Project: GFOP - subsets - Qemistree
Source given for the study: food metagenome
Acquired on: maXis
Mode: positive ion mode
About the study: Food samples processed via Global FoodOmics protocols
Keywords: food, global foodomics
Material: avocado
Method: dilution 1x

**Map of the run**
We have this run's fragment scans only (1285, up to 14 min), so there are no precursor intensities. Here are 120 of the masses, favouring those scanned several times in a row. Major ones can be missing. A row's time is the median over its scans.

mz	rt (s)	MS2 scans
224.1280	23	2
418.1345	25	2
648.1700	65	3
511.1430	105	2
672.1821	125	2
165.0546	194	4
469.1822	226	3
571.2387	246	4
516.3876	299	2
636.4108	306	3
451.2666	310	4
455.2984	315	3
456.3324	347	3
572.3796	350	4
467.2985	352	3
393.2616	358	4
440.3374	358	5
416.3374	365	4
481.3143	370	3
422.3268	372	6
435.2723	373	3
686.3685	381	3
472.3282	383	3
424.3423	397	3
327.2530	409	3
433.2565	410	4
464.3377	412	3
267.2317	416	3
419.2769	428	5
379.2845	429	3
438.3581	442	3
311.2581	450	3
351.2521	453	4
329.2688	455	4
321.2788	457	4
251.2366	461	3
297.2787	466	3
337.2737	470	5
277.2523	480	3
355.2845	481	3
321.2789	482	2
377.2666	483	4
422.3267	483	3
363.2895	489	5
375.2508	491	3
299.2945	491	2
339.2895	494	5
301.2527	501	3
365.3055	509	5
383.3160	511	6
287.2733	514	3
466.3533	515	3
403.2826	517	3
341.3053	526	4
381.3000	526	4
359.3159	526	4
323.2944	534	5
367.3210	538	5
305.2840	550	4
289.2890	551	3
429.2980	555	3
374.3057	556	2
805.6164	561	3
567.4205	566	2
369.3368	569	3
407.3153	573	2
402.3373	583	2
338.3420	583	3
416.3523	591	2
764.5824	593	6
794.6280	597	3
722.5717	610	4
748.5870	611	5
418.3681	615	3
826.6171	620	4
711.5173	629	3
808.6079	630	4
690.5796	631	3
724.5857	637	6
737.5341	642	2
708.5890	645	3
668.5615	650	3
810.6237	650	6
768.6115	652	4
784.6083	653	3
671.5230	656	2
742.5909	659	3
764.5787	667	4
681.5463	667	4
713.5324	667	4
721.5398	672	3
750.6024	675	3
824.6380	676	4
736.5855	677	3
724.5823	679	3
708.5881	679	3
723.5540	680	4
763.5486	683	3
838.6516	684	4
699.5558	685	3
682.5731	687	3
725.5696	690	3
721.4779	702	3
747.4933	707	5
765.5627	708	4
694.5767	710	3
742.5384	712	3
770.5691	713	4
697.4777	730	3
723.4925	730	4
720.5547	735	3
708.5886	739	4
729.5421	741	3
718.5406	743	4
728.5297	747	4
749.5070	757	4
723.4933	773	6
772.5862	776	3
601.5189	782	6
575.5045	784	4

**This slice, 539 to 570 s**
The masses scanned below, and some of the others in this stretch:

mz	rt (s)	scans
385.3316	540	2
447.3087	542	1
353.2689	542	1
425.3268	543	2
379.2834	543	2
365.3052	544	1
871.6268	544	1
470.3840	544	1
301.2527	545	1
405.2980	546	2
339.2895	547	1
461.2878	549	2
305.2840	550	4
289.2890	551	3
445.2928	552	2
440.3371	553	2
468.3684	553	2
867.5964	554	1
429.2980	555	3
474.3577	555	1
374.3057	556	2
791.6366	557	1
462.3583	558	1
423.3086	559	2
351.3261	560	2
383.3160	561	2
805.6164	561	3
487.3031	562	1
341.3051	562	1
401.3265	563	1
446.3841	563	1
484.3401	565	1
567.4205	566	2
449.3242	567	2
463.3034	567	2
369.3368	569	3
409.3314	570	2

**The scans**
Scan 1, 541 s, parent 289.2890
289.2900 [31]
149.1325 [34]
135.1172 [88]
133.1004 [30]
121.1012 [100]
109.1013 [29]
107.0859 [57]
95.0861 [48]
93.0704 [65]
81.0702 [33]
The ion is C21H37+.

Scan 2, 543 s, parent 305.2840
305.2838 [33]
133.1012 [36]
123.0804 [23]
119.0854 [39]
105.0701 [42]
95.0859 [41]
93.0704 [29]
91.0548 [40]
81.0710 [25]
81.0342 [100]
Peaks explained: 105.0701 C8H9+, 81.0342 C5H5O+. The ion is C21H37O+.

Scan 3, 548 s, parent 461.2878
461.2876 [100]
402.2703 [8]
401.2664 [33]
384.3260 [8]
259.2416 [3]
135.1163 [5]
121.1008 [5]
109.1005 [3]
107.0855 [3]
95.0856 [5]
C25H42NaO6+; most likely C25H42O6 as [M+Na]+. No structure assigned.

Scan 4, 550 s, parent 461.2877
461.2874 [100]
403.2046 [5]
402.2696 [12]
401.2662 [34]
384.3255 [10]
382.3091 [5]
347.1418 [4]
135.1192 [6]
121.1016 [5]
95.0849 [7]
Precursor loses C2H4O2 to 401.2662. Tentative composition C25H42NaO6+.

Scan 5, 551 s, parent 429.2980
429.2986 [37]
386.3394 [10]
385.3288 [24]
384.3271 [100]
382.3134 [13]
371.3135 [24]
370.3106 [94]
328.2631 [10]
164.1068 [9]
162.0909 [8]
Unassigned.

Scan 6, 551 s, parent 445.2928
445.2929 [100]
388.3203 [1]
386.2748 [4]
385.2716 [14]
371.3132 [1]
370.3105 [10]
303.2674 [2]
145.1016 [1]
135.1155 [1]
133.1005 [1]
C25H42NaO5+; most likely C25H42O5 as [M+Na]+. No structure assigned.

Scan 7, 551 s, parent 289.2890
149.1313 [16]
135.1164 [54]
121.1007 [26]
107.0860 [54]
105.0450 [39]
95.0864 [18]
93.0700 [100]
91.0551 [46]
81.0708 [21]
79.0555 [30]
Peaks explained: 107.0860 C8H11+, 95.0864 C7H11+, 93.0700 C7H9+, 91.0551 C7H7+, 81.0708 C6H9+. The ion is C21H37+.

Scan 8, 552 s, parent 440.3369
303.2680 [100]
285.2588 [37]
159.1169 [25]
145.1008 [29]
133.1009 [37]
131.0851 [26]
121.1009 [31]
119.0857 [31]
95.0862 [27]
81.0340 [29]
Elutes with scan 6, and the two masses fit one molecule, C25H42O5, as [M+Na]+ there and [M+NH4]+ here. That would make the ion C25H46NO5+.

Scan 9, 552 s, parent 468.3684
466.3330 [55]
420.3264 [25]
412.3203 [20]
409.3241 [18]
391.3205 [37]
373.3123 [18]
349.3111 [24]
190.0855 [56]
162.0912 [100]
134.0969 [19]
The ion is C27H50NO5+.

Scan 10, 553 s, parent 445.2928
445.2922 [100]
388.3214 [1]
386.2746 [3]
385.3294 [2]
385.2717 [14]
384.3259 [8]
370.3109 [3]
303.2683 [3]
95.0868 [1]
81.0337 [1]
Precursor loses C2H4O2 to 385.2717. Assigned product ions: 385.2717 C23H38NaO3+, 303.2683 C21H35O+. C25H42NaO5+; most likely C25H42O5 as [M+Na]+. No structure assigned.

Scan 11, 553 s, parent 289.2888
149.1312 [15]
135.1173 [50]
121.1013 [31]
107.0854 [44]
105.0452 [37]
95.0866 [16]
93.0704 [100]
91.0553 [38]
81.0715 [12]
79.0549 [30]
By mass alone: 107.0854 C8H11+, 93.0704 C7H9+, 79.0549 C6H7+. Ranked ion formulas (unconfirmed): C21H37+, score 0.73.

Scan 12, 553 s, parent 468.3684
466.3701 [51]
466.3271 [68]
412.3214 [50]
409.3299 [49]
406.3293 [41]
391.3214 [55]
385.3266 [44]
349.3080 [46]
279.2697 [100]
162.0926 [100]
Fragments: 391.3214 C25H43O3+, 279.2697 C19H35O+. Tentative composition C27H50NO5+.

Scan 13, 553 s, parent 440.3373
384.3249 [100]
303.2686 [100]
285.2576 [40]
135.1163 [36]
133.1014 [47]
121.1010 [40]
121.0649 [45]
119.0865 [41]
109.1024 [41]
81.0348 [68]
Elutes with scan 6, and together they fit one molecule, C25H42O5, as [M+Na]+ there and [M+NH4]+ here. So this ion is probably C25H46NO5+.

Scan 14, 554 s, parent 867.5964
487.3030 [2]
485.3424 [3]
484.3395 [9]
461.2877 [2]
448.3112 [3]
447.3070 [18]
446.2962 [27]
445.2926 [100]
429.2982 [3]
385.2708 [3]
Elutes with scan 6, and the two masses fit one molecule, C25H42O5, as [M+Na]+ there and [2M+Na]+ here. So this ion is probably C50H84NaO10+.

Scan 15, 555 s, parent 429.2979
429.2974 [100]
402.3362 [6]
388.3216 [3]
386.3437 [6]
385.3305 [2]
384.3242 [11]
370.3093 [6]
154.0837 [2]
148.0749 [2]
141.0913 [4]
By mass alone: 141.0913 C8H13O2+.

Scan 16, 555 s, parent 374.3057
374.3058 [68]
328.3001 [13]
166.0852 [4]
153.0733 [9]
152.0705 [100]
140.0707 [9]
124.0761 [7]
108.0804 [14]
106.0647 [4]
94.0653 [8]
The ion is C24H40NO2+.

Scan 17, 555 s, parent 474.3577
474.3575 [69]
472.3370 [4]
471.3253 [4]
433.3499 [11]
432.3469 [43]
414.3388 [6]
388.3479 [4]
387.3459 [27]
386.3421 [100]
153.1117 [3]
Peaks explained: 432.3469 C27H46NO3+, 414.3388 C27H44NO2+, 386.3421 C26H44NO+. The ion is C29H48NO4+.

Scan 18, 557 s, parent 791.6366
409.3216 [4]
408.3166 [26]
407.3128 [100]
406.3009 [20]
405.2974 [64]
Tentative composition C46H88NaO8+. Another ion of the same compound would help confirm this.

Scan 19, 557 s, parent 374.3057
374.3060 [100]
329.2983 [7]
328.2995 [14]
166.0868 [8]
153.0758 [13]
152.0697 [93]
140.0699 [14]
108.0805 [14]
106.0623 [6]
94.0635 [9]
Precursor loses CH2O2 to 328.2995. By mass alone: 166.0868 C9H12NO2+, 108.0805 C7H10N+.

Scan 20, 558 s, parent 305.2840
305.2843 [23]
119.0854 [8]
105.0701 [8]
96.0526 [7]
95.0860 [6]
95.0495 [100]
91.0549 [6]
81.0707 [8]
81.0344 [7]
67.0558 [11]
The ion is C21H37O+.
Possible structures for C21H36O [M+H]+ (probability):
2-nonadeca-1,3-dienyloxirene, CCCCCCCCCCCCCCCC=CC=CC1=CO1 0.15
14-methylicos-4-en-1-yn-3-one, C#CC(=O)C=CCCCCCCCCC(C)CCCCCC 0.05
something else 0.80

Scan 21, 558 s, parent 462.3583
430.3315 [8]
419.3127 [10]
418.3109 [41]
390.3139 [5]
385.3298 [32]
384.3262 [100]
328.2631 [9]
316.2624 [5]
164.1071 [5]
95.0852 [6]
The ion is C28H48NO4+.

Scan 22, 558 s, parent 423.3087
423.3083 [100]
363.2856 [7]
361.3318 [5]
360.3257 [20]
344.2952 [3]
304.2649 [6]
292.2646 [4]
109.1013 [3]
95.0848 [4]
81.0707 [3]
The ion is C23H44NaO5+. Another ion of the same compound would help confirm this.

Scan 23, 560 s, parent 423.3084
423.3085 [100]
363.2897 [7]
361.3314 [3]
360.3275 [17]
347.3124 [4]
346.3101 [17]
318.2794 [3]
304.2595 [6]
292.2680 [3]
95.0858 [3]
The ion is C23H44NaO5+. Another ion of the same compound would help confirm this.

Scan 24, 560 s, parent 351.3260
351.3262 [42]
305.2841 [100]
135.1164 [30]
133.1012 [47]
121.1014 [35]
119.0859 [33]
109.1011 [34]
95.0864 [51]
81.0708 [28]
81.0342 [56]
The ion is C23H43O2+. Another ion of the same compound would help confirm this.

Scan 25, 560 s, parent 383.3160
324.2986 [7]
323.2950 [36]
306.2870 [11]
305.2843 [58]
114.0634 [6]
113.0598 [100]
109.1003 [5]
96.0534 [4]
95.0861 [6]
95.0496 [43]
Precursor loses C2H4O2 to 323.2950. Fragments: 305.2843 C21H37O+, 113.0598 C6H9O2+, 95.0496 C6H7O+. C23H43O4+; most likely C23H42O4 as [M+H]+. No structure assigned.
Possible structures for C23H42O4 [M+H]+ (probability):
[(E)-2-hydroxy-4-oxohenicos-5-enyl] acetate, CCCCCCCCCCCCCCCC=CC(=O)CC(O)COC(C)=O 0.31
[(2R,3R,4R)-4-hexadecyl-2-methyl-5-oxooxolan-3-yl] acetate, CCCCCCCCCCCCCCCCC1C(=O)OC(C)C1OC(C)=O 0.04
Plakevulin A, CCCCCCCCCCCCCCCCC1(O)C=CC(O)C1C(=O)OC 0.04
something else 0.61

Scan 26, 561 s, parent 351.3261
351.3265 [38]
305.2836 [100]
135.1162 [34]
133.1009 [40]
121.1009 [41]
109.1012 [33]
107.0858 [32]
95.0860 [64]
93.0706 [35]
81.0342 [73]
The ion is C23H43O2+. Another ion of the same compound would help confirm this.

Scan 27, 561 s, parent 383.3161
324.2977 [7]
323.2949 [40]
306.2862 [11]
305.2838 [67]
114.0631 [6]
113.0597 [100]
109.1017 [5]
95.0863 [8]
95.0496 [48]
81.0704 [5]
Precursor loses C2H4O2 to 323.2949. C23H43O4+; most likely C23H42O4 as [M+H]+. No structure assigned.
Possible structures for C23H42O4 [M+H]+ (probability):
[(E)-2-hydroxy-4-oxohenicos-5-enyl] acetate, CCCCCCCCCCCCCCCC=CC(=O)CC(O)COC(C)=O 0.31
[(2R,3R,4R)-4-hexadecyl-2-methyl-5-oxooxolan-3-yl] acetate, CCCCCCCCCCCCCCCCC1C(=O)OC(C)C1OC(C)=O 0.04
Plakevulin A, CCCCCCCCCCCCCCCCC1(O)C=CC(O)C1C(=O)OC 0.04
something else 0.61

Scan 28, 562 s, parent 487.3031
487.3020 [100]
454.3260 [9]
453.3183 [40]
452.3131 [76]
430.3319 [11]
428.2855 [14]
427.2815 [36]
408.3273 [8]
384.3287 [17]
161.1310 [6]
Precursor loses C2H4O2 to 427.2815. Tentative composition C27H44NaO6+.

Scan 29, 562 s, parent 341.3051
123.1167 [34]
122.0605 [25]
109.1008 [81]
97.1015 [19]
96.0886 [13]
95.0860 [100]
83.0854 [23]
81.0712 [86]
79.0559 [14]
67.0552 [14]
Assigned ions: 123.1167 C9H15+, 109.1008 C8H13+, 95.0860 C7H11+, 83.0854 C6H11+. The ion is C21H41O3+.

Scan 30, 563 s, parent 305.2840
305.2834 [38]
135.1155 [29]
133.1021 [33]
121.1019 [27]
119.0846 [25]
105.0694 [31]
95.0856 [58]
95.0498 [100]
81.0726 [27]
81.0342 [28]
Tentative composition C21H37O+.

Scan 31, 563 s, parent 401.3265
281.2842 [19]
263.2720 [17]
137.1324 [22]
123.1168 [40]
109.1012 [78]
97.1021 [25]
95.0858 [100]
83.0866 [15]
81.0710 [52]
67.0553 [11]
Fragment formulas: 109.1012 C8H13+, 95.0858 C7H11+, 81.0710 C6H9+. C23H45O5+; most likely C23H44O5 as [M+H]+. No structure assigned.

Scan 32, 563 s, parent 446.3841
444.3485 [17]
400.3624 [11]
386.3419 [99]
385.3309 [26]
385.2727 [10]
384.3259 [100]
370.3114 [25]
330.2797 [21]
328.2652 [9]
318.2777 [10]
Unassigned.

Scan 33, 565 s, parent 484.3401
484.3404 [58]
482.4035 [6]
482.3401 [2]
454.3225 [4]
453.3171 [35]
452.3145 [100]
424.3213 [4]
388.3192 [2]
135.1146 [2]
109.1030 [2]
Precursor loses CH4O to 452.3145. Tentative composition C28H47NNaO4+.

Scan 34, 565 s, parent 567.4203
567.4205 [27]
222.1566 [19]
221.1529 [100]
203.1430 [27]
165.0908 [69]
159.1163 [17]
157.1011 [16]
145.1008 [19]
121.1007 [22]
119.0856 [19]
The ion is C40H55O2+.
Possible structures for C40H54O2 [M+H]+ (probability):
CC(C=CC=C(C)C=CC1=C(C)CC(O)CC1(C)C)=CC=CC=C(C)C=CC=C(C)C=CC1C(C)=CC(=O)CC1(C)C 0.13
something else 0.87

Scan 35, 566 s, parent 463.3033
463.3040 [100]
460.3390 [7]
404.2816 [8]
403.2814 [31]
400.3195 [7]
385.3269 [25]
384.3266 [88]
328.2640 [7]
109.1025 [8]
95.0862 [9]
Precursor loses C2H4O2 to 403.2814. C25H44NaO6+; most likely C25H44O6 as [M+Na]+. No structure assigned.

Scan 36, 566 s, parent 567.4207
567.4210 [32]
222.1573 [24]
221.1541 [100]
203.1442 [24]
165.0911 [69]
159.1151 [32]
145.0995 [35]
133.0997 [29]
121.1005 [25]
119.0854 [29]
The ion is C40H55O2+.
Possible structures for C40H54O2 [M+H]+ (probability):
CC(C=CC=C(C)C=CC1=C(C)CC(O)CC1(C)C)=CC=CC=C(C)C=CC=C(C)C=CC1C(C)=CC(=O)CC1(C)C 0.13
something else 0.87

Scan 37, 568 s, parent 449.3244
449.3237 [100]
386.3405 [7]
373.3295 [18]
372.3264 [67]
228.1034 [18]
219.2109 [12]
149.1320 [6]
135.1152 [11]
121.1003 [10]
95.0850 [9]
By mass alone: 95.0850 C7H11+.

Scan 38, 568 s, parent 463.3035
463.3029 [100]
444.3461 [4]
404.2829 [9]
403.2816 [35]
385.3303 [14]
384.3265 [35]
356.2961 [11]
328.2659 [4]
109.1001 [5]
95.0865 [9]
C25H44NaO6+; most likely C25H44O6 as [M+Na]+. No structure assigned.

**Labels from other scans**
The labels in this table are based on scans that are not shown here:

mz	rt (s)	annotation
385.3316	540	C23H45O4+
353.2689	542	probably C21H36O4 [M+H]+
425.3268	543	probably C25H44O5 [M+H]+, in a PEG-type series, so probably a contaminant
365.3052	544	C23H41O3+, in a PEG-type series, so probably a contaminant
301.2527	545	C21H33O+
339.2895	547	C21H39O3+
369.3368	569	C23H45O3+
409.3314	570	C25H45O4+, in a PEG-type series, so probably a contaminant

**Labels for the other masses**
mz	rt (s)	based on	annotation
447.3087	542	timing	probably [M+Na]+ of the molecule that gives 425.3268 (C25H44O5), in a PEG-type series, so probably a contaminant
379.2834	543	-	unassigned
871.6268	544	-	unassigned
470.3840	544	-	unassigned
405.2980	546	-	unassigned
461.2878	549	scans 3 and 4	probably C25H42O6 [M+Na]+
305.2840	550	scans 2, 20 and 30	C21H37O+
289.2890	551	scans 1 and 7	C21H37+
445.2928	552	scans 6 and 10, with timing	probably [M+Na]+ of the molecule that gives 440.3371 (C25H42O5)
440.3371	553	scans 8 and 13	probably C25H42O5 [M+NH4]+
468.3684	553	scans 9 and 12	probably C27H50NO5+
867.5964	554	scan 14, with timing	probably [2M+Na]+ of the molecule that gives 440.3371 (C25H42O5)
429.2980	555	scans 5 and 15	unassigned
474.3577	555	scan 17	C29H48NO4+
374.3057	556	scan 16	C24H40NO2+
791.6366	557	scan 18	tentatively C46H88NaO8+
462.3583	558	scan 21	C28H48NO4+
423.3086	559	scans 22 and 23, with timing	probably [M+Na]+ of the molecule that gives 401.3265 (C23H44O5)
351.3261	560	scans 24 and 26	probably C23H43O2+
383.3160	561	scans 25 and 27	probably C23H42O4 [M+H]+
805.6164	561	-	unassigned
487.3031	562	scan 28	tentatively C27H44NaO6+
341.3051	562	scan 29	C21H41O3+
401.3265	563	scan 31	probably C23H44O5 [M+H]+
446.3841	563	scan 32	unassigned
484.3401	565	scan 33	tentatively C28H47NNaO4+
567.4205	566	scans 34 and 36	C40H55O2+
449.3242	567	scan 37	unassigned
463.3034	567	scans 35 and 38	probably C25H44O6 [M+Na]+

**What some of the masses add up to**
- At 543 s, 2 masses probably come from one molecule, C25H44O5, in a PEG-type series, so probably a contaminant: 425.3268 [M+H]+ and 447.3087 [M+Na]+.
- At 553 s, 3 masses probably come from one molecule, C25H42O5: 440.3371 [M+NH4]+, 445.2928 [M+Na]+ and 867.5964 [2M+Na]+.
- At 563 s, 2 masses probably come from one molecule, C23H44O5: 401.3265 [M+H]+ and 423.3086 [M+Na]+.